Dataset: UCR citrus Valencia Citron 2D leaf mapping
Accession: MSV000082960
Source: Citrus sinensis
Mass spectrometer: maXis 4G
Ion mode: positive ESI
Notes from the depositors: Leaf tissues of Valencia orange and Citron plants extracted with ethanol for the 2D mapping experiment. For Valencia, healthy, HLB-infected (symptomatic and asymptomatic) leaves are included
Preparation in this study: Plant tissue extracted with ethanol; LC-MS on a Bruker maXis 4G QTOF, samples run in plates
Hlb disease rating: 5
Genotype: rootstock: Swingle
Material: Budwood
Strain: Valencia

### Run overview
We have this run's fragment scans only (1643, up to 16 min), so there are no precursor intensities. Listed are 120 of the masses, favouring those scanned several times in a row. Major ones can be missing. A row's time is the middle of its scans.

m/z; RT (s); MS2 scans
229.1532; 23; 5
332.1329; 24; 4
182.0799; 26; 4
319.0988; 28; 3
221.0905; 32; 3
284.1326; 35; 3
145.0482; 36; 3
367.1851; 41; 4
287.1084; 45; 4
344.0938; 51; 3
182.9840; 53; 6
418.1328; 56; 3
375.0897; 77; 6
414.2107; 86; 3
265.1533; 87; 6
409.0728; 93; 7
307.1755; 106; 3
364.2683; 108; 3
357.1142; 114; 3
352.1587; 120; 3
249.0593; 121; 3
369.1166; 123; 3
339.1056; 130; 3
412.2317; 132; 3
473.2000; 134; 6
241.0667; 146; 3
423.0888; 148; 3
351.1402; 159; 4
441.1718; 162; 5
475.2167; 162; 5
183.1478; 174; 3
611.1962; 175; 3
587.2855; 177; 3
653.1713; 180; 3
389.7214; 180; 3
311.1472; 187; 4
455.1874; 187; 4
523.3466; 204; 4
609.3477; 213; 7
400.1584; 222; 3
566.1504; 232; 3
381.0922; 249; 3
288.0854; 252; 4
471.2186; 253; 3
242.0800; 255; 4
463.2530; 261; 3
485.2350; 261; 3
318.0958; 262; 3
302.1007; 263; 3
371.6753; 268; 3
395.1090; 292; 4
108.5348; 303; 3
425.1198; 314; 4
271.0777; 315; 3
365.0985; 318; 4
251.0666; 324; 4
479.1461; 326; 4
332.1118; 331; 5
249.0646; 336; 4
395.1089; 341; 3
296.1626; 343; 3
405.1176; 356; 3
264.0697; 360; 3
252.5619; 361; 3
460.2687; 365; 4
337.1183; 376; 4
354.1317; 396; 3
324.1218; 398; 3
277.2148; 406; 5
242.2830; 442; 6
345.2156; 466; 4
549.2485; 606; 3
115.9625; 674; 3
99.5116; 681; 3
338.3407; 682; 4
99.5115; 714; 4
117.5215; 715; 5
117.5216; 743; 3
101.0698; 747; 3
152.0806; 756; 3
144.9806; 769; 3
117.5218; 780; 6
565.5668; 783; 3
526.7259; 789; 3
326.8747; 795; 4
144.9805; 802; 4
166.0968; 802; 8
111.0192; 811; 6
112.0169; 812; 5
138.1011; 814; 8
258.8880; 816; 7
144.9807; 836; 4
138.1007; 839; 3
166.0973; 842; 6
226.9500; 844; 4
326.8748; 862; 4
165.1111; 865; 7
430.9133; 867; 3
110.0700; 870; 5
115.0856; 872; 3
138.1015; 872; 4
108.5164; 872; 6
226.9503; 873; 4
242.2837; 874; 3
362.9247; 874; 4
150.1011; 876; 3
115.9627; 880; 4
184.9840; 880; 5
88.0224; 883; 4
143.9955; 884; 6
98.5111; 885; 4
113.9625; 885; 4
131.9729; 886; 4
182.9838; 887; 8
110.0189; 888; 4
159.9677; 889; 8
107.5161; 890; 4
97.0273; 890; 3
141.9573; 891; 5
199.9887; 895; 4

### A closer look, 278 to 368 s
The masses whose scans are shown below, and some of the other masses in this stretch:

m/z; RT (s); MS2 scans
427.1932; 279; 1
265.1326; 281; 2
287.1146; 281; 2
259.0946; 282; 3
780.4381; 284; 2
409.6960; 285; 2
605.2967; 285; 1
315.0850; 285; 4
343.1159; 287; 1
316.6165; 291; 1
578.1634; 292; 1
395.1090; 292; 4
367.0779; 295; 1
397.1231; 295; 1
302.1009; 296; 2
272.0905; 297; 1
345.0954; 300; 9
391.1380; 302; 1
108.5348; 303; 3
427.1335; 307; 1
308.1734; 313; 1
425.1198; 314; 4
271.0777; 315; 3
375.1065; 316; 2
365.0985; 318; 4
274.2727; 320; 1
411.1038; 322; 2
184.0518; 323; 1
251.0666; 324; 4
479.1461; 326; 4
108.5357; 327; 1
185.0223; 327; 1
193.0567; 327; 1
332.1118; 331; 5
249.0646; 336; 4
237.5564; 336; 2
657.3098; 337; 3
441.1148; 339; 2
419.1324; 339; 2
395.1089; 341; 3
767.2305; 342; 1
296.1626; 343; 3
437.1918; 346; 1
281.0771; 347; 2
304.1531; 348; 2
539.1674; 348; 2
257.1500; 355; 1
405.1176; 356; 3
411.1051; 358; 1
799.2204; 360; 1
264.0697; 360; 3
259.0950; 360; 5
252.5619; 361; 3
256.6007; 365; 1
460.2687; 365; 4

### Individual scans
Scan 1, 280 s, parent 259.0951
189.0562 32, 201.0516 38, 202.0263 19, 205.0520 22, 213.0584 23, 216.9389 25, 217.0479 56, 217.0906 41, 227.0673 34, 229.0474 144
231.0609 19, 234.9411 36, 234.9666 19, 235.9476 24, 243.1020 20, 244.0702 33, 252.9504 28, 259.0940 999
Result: Tentative composition C15H15O4+.

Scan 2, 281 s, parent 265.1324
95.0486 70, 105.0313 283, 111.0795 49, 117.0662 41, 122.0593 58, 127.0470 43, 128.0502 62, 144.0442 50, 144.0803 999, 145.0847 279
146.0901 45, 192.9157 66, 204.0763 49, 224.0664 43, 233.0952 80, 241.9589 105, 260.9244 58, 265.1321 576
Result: [M+H]+ of C17H16N2O; best candidate, uncertain: N-[2-(1H-indol-3-yl)ethyl]benzamide, O=C(NCCc1c[nH]c2ccccc12)c1ccccc1. Estimated probability 0.67. Likely class: Indoles and derivatives.
Peaks:
95.0486: C6H7O+
105.0313: C7H5O+
111.0795: C7H11O+
122.0593: C7H8NO+
128.0502: C9H6N+
144.0442: C9H6NO+
144.0803: C10H10N+
265.1321: C17H17N2O+ precursor
Structure candidates for C17H16N2O [M+H]+, most likely first:
N-[2-(1H-indol-3-yl)ethyl]benzamide, O=C(NCCc1c[nH]c2ccccc12)c1ccccc1: 0.67
not listed: 0.33

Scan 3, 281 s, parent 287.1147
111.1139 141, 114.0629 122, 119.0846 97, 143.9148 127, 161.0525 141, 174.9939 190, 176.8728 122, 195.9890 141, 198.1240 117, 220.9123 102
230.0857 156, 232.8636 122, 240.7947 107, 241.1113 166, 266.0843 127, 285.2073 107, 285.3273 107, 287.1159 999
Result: Comes out with scan 2, and together they fit one molecule, C17H16N2O, as [M+H]+ there and [M+Na]+ here. So this ion is probably C17H16N2NaO+.

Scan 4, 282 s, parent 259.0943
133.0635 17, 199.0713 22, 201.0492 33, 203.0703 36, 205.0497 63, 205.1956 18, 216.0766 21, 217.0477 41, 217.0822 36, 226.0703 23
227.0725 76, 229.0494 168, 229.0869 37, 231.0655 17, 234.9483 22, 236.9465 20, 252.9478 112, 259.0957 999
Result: Tentative composition C15H15O4+. Estimated probability 0.84.
Peaks:
133.0635: C9H9O+
203.0703: C12H11O3+
205.0497: C11H9O4+
217.0477: C12H9O4+
217.0822: C13H13O3+
229.0494: C13H9O4+
229.0869: C14H13O3+
231.0655: C13H11O4+
259.0957: C15H15O4+ precursor
Structure candidates, most likely first:
5-Methoxyseselin, COc1cc2c(c3oc(=O)ccc13)C=CC(C)(C)O2 as [M+H]+: 0.10
4-methoxy-8,8-dimethylpyrano[2,3-f]chromen-2-one, COc1cc(=O)oc2c3c(ccc12)OC(C)(C)C=C3 as [M+H]+: 0.09
COc1cc2ccc(=O)oc2c2c1OC(C)(C)C(O)C2 as [M+H-H2O]+: 0.04
6-methoxy-8,8-dimethyl-2H,8H-pyrano[3,2-g]chromen-2-one, COC1=CC(C)(C)Oc2cc3oc(=O)ccc3cc21 as [M+H]+: 0.04
not listed: 0.73

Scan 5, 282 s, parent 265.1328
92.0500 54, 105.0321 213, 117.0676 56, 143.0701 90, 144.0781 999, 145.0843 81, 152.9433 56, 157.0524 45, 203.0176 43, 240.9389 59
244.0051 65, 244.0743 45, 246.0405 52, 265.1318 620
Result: [M+H]+ of C17H16N2O; best candidate, uncertain: N-[2-(1H-indol-3-yl)ethyl]benzamide, O=C(NCCc1c[nH]c2ccccc12)c1ccccc1. Estimated probability 0.62. Likely class: Indoles and derivatives. A better scan would help confirm this.
Peaks:
92.0500: C6H6N+
105.0321: C7H5O+
117.0676: C9H9+
144.0781: C10H10N+
265.1318: C17H17N2O+ precursor
Structure candidates for C17H16N2O [M+H]+, most likely first:
N-[2-(1H-indol-3-yl)ethyl]benzamide, O=C(NCCc1c[nH]c2ccccc12)c1ccccc1: 0.62
2-[2-(1H-indol-3-yl)ethyliminomethyl]phenol, Oc1ccccc1C=NCCc1c[nH]c2ccccc12: 0.04
not listed: 0.34

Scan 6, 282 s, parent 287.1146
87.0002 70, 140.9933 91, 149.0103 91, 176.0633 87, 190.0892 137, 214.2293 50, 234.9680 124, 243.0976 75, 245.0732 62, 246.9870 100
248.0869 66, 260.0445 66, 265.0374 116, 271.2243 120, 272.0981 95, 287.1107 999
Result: Elutes with scan 2, and the two masses fit one molecule, C17H16N2O, as [M+H]+ there and [M+Na]+ here. The ion is then C17H16N2NaO+.

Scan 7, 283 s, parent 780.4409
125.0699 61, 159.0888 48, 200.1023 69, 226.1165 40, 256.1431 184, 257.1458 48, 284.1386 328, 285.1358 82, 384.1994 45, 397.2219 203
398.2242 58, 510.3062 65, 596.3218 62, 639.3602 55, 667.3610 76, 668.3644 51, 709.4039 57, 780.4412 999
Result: Ion C39H58N9O8+, likely [M+H]+ of C39H57N9O8; structure open. Estimated probability 0.96. Likely class: Carboxylic acids and derivatives.
Peaks:
125.0699: C6H9N2O+
159.0888: C10H11N2+
200.1023: C8H14N3O3+
780.4412: C39H58N9O8+ precursor

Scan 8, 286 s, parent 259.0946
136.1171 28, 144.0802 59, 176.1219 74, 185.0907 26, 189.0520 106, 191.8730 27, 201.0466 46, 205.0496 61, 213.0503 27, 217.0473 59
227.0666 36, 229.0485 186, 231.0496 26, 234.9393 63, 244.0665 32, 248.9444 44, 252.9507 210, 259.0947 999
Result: Composition C15H15O4+; not identified further. A better scan would help confirm this.

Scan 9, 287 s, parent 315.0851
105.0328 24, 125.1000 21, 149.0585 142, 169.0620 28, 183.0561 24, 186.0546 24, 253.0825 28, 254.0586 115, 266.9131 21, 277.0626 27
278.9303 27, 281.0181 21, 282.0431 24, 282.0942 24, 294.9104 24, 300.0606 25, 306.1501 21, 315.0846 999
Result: Composition C17H15O6+; not identified further. A better scan would help confirm this.

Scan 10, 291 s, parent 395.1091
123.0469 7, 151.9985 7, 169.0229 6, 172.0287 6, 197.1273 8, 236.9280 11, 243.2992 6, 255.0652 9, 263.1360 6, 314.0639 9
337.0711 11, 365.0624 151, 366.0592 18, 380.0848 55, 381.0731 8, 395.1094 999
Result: [M+Na]+ of C20H20O7; probably Tangeritin, COc1ccc(-c2cc(=O)c3c(OC)c(OC)c(OC)c(OC)c3o2)cc1 or a near isomer. Estimated probability 0.70. Likely class: Flavonoids.
Peaks:
169.0229: C9H6NaO2+
255.0652: C15H11O4+
263.1360: C17H20NaO+
365.0624: C18H14NaO7+
395.1094: C20H20NaO7+ precursor
Structure candidates for C20H20O7 [M+Na]+, most likely first:
Tangeritin, COc1ccc(-c2cc(=O)c3c(OC)c(OC)c(OC)c(OC)c3o2)cc1: 0.40
5,6,7,8-tetramethoxy-2-(2-methoxyphenyl)chromen-4-one, COc1ccccc1-c1cc(=O)c2c(OC)c(OC)c(OC)c(OC)c2o1: 0.05
Sinensetin, COc1ccc(-c2cc(=O)c3c(OC)c(OC)c(OC)cc3o2)cc1OC: 0.04
not listed: 0.51

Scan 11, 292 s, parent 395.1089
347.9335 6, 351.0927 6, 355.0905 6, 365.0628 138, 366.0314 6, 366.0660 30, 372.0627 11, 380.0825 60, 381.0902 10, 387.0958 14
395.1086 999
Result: [M+Na]+ of C20H20O7; probably Tangeritin, COc1ccc(-c2cc(=O)c3c(OC)c(OC)c(OC)c(OC)c3o2)cc1 or a near isomer. Estimated probability 0.75. Likely class: Flavonoids.
Peaks:
365.0628: C18H14NaO7+
381.0902: C19H18NaO7+
395.1086: C20H20NaO7+ precursor
Structure candidates for C20H20O7 [M+Na]+, most likely first:
Tangeritin, COc1ccc(-c2cc(=O)c3c(OC)c(OC)c(OC)c(OC)c3o2)cc1: 0.43
5,6,7,8-tetramethoxy-2-(2-methoxyphenyl)chromen-4-one, COc1ccccc1-c1cc(=O)c2c(OC)c(OC)c(OC)c(OC)c2o1: 0.05
Sinensetin, COc1ccc(-c2cc(=O)c3c(OC)c(OC)c(OC)cc3o2)cc1OC: 0.04
not listed: 0.48

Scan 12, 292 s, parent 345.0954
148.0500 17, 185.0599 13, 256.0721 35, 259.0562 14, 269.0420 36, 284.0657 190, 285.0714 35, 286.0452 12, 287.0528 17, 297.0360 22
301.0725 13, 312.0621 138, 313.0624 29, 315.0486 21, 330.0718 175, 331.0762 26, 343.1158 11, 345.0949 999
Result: Ion C18H17O7+, likely [M+H]+ of C18H16O7; structure open. Estimated probability 1.00. Likely class: Flavonoids.
Peaks:
185.0599: C12H9O2+
259.0562: C14H11O5+
269.0420: C15H9O5+
287.0528: C15H11O6+
297.0360: C16H9O6+
315.0486: C16H11O7+
345.0949: C18H17O7+ precursor
Structure candidates for C18H16O7 [M+H]+, most likely first:
Cirsilineol, COc1cc(-c2cc(=O)c3c(O)c(OC)c(OC)cc3o2)ccc1O: 0.50
Eupatorin, COc1ccc(-c2cc(=O)c3c(O)c(OC)c(OC)cc3o2)cc1O: 0.31
not listed: 0.19

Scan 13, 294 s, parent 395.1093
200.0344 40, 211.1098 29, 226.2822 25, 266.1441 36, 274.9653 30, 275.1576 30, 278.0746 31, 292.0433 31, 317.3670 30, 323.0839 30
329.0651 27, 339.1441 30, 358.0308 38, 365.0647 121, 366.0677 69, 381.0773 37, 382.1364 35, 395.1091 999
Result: Tentative composition C20H20NaO7+.

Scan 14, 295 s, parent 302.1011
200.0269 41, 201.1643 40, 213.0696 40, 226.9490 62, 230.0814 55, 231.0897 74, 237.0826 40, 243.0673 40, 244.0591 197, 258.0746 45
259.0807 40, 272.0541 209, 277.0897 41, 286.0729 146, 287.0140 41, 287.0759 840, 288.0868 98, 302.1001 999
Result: Ion C16H16NO5+, likely [M+H]+ of C16H15NO5; structure open. Estimated probability 0.94.
Peaks:
230.0814: C13H12NO3+
244.0591: C13H10NO4+
258.0746: C14H12NO4+
272.0541: C14H10NO5+
288.0868: C15H14NO5+
302.1001: C16H16NO5+ precursor
Structure candidates for C16H15NO5 [M+H]+, most likely first:
Citpressine I, COc1cc(O)c2c(=O)c3ccc(O)c(OC)c3n(C)c2c1: 0.32
grandisine I, COc1cc(O)c2c(=O)c3ccc(OC)c(O)c3n(C)c2c1: 0.09
not listed: 0.59

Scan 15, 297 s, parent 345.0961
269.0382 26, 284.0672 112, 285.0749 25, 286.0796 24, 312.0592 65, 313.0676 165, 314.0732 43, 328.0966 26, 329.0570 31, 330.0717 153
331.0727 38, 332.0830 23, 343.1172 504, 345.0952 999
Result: Composition C18H17O7+; not identified further.

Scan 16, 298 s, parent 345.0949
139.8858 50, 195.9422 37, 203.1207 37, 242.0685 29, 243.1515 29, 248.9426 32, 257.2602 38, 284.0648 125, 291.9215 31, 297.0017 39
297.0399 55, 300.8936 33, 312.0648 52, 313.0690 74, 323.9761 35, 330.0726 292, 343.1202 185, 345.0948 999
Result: Ion C18H17O7+, likely [M+H]+ of C18H16O7; structure open.

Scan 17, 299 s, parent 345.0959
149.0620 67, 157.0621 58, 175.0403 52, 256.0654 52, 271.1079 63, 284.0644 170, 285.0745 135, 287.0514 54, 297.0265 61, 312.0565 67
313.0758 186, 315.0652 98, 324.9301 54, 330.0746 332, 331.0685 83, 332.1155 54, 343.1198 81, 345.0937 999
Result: Composition C18H17O7+; not identified further.

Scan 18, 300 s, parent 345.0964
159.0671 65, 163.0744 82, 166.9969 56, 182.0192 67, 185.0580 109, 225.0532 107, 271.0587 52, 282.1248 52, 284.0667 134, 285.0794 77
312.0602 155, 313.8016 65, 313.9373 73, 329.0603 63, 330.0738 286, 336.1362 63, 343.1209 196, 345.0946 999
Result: Ion C18H17O7+, likely [M+H]+ of C18H16O7; structure open.

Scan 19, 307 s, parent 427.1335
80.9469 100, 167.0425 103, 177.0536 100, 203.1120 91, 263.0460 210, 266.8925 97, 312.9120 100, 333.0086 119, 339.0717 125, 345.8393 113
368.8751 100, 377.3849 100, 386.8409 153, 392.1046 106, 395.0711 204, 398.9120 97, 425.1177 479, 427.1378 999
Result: Composition C21H24NaO8+; not identified further. Another ion of the same compound would help confirm this.

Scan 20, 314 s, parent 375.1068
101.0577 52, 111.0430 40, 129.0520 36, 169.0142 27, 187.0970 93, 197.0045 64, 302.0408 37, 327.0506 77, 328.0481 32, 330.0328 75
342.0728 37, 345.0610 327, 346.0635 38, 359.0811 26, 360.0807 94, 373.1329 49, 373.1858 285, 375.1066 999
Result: Ion C19H19O8+, likely [M+H]+ of C19H18O8; structure open. Estimated probability 0.97. Likely class: Flavonoids.
Peaks:
101.0577: C5H9O2+
111.0430: C6H7O2+
129.0520: C6H9O3+
197.0045: C8H5O6+
327.0506: C17H11O7+
345.0610: C17H13O8+
375.1066: C19H19O8+ precursor

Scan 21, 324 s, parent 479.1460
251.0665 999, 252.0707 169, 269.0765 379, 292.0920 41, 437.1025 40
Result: Composition C28H24NaO6+; not identified further. Estimated probability 0.99.

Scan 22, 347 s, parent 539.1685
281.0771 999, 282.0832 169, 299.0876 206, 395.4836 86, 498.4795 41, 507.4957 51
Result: Composition C30H28NaO8+; not identified further. Estimated probability 0.99.

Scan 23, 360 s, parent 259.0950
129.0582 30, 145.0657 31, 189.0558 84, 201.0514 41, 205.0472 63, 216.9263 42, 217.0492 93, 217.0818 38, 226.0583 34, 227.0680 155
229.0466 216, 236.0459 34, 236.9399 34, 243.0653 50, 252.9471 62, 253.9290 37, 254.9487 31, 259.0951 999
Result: Composition C15H15O4+; not identified further. Estimated probability 0.99.
Peaks:
201.0514: C12H9O3+
205.0472: C11H9O4+
217.0492: C12H9O4+
217.0818: C13H13O3+
227.0680: C14H11O3+
229.0466: C13H9O4+
243.0653: C14H11O4+
259.0951: C15H15O4+ precursor

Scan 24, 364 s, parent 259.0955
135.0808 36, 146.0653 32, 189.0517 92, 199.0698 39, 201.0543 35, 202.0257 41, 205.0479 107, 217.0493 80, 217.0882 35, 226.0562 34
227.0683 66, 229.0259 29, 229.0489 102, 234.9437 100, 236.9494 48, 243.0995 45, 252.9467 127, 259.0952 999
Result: Tentative composition C15H15O4+.

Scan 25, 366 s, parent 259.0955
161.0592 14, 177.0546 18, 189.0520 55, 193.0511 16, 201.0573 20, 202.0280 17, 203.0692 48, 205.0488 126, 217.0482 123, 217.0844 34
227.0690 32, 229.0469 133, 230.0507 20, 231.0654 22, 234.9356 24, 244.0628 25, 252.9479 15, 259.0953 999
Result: Ion C15H15O4+, likely [M+H]+ of C15H14O4; structure open. Estimated probability 0.72.
Peaks:
161.0592: C10H9O2+
177.0546: C10H9O3+
189.0520: C11H9O3+
203.0692: C12H11O3+
205.0488: C11H9O4+
217.0482: C12H9O4+
217.0844: C13H13O3+
227.0690: C14H11O3+
229.0469: C13H9O4+
231.0654: C13H11O4+
259.0953: C15H15O4+ precursor

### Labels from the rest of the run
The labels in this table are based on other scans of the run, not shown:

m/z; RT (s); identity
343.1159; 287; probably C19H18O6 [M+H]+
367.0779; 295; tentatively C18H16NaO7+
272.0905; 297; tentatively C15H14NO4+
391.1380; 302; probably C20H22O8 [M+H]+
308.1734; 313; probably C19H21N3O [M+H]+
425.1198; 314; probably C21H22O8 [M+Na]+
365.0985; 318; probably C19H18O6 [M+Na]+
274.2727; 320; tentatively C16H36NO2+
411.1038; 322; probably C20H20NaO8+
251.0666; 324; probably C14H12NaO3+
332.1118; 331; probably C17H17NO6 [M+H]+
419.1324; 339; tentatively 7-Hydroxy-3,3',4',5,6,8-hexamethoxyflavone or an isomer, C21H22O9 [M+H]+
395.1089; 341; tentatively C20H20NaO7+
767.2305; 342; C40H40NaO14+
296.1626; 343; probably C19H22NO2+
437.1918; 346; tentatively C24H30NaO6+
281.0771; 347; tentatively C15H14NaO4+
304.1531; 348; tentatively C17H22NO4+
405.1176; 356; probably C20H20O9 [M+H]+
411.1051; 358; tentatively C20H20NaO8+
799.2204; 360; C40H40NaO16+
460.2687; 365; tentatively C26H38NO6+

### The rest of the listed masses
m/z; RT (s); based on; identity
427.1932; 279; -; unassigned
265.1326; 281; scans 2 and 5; tentatively N-[2-(1H-indol-3-yl)ethyl]benzamide, C17H16N2O [M+H]+
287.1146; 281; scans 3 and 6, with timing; probably [M+Na]+ of the molecule that gives 265.1326 (tentatively N-[2-(1H-indol-3-yl)ethyl]benzamide)
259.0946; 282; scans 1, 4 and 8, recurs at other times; tentatively C15H15O4+ (perhaps background, or a peak's tail)
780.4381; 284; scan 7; probably C39H57N9O8 [M+H]+
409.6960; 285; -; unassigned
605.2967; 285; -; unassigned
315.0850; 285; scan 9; probably C17H15O6+
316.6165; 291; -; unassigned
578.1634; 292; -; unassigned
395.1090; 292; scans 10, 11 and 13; likely Tangeritin or an isomer, C20H20O7 [M+Na]+
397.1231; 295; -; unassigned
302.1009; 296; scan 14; probably C16H15NO5 [M+H]+
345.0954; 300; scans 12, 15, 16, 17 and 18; probably C18H16O7 [M+H]+
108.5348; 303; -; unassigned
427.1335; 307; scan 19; probably C21H24NaO8+
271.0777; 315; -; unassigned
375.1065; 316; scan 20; probably C19H18O8 [M+H]+
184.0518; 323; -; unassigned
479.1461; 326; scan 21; C28H24NaO6+
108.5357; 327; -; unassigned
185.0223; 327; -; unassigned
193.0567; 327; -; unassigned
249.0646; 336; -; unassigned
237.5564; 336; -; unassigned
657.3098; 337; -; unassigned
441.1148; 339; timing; probably [M+Na]+ of the molecule that gives 419.1324 (tentatively 7-Hydroxy-3,3',4',5,6,8-hexamethoxyflavone or an isomer)
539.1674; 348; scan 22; C30H28NaO8+
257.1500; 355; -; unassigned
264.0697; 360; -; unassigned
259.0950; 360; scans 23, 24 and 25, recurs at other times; probably C15H14O4 [M+H]+ (perhaps background, or a peak's tail)
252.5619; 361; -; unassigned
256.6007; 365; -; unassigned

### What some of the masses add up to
- At 281 s, 2 masses probably come from one molecule, tentatively N-[2-(1H-indol-3-yl)ethyl]benzamide (C17H16N2O): 265.1326 [M+H]+ and 287.1146 [M+Na]+.
- At 339 s, 2 masses probably come from one molecule, tentatively 7-Hydroxy-3,3',4',5,6,8-hexamethoxyflavone or an isomer (C21H22O9): 419.1324 [M+H]+ and 441.1148 [M+Na]+.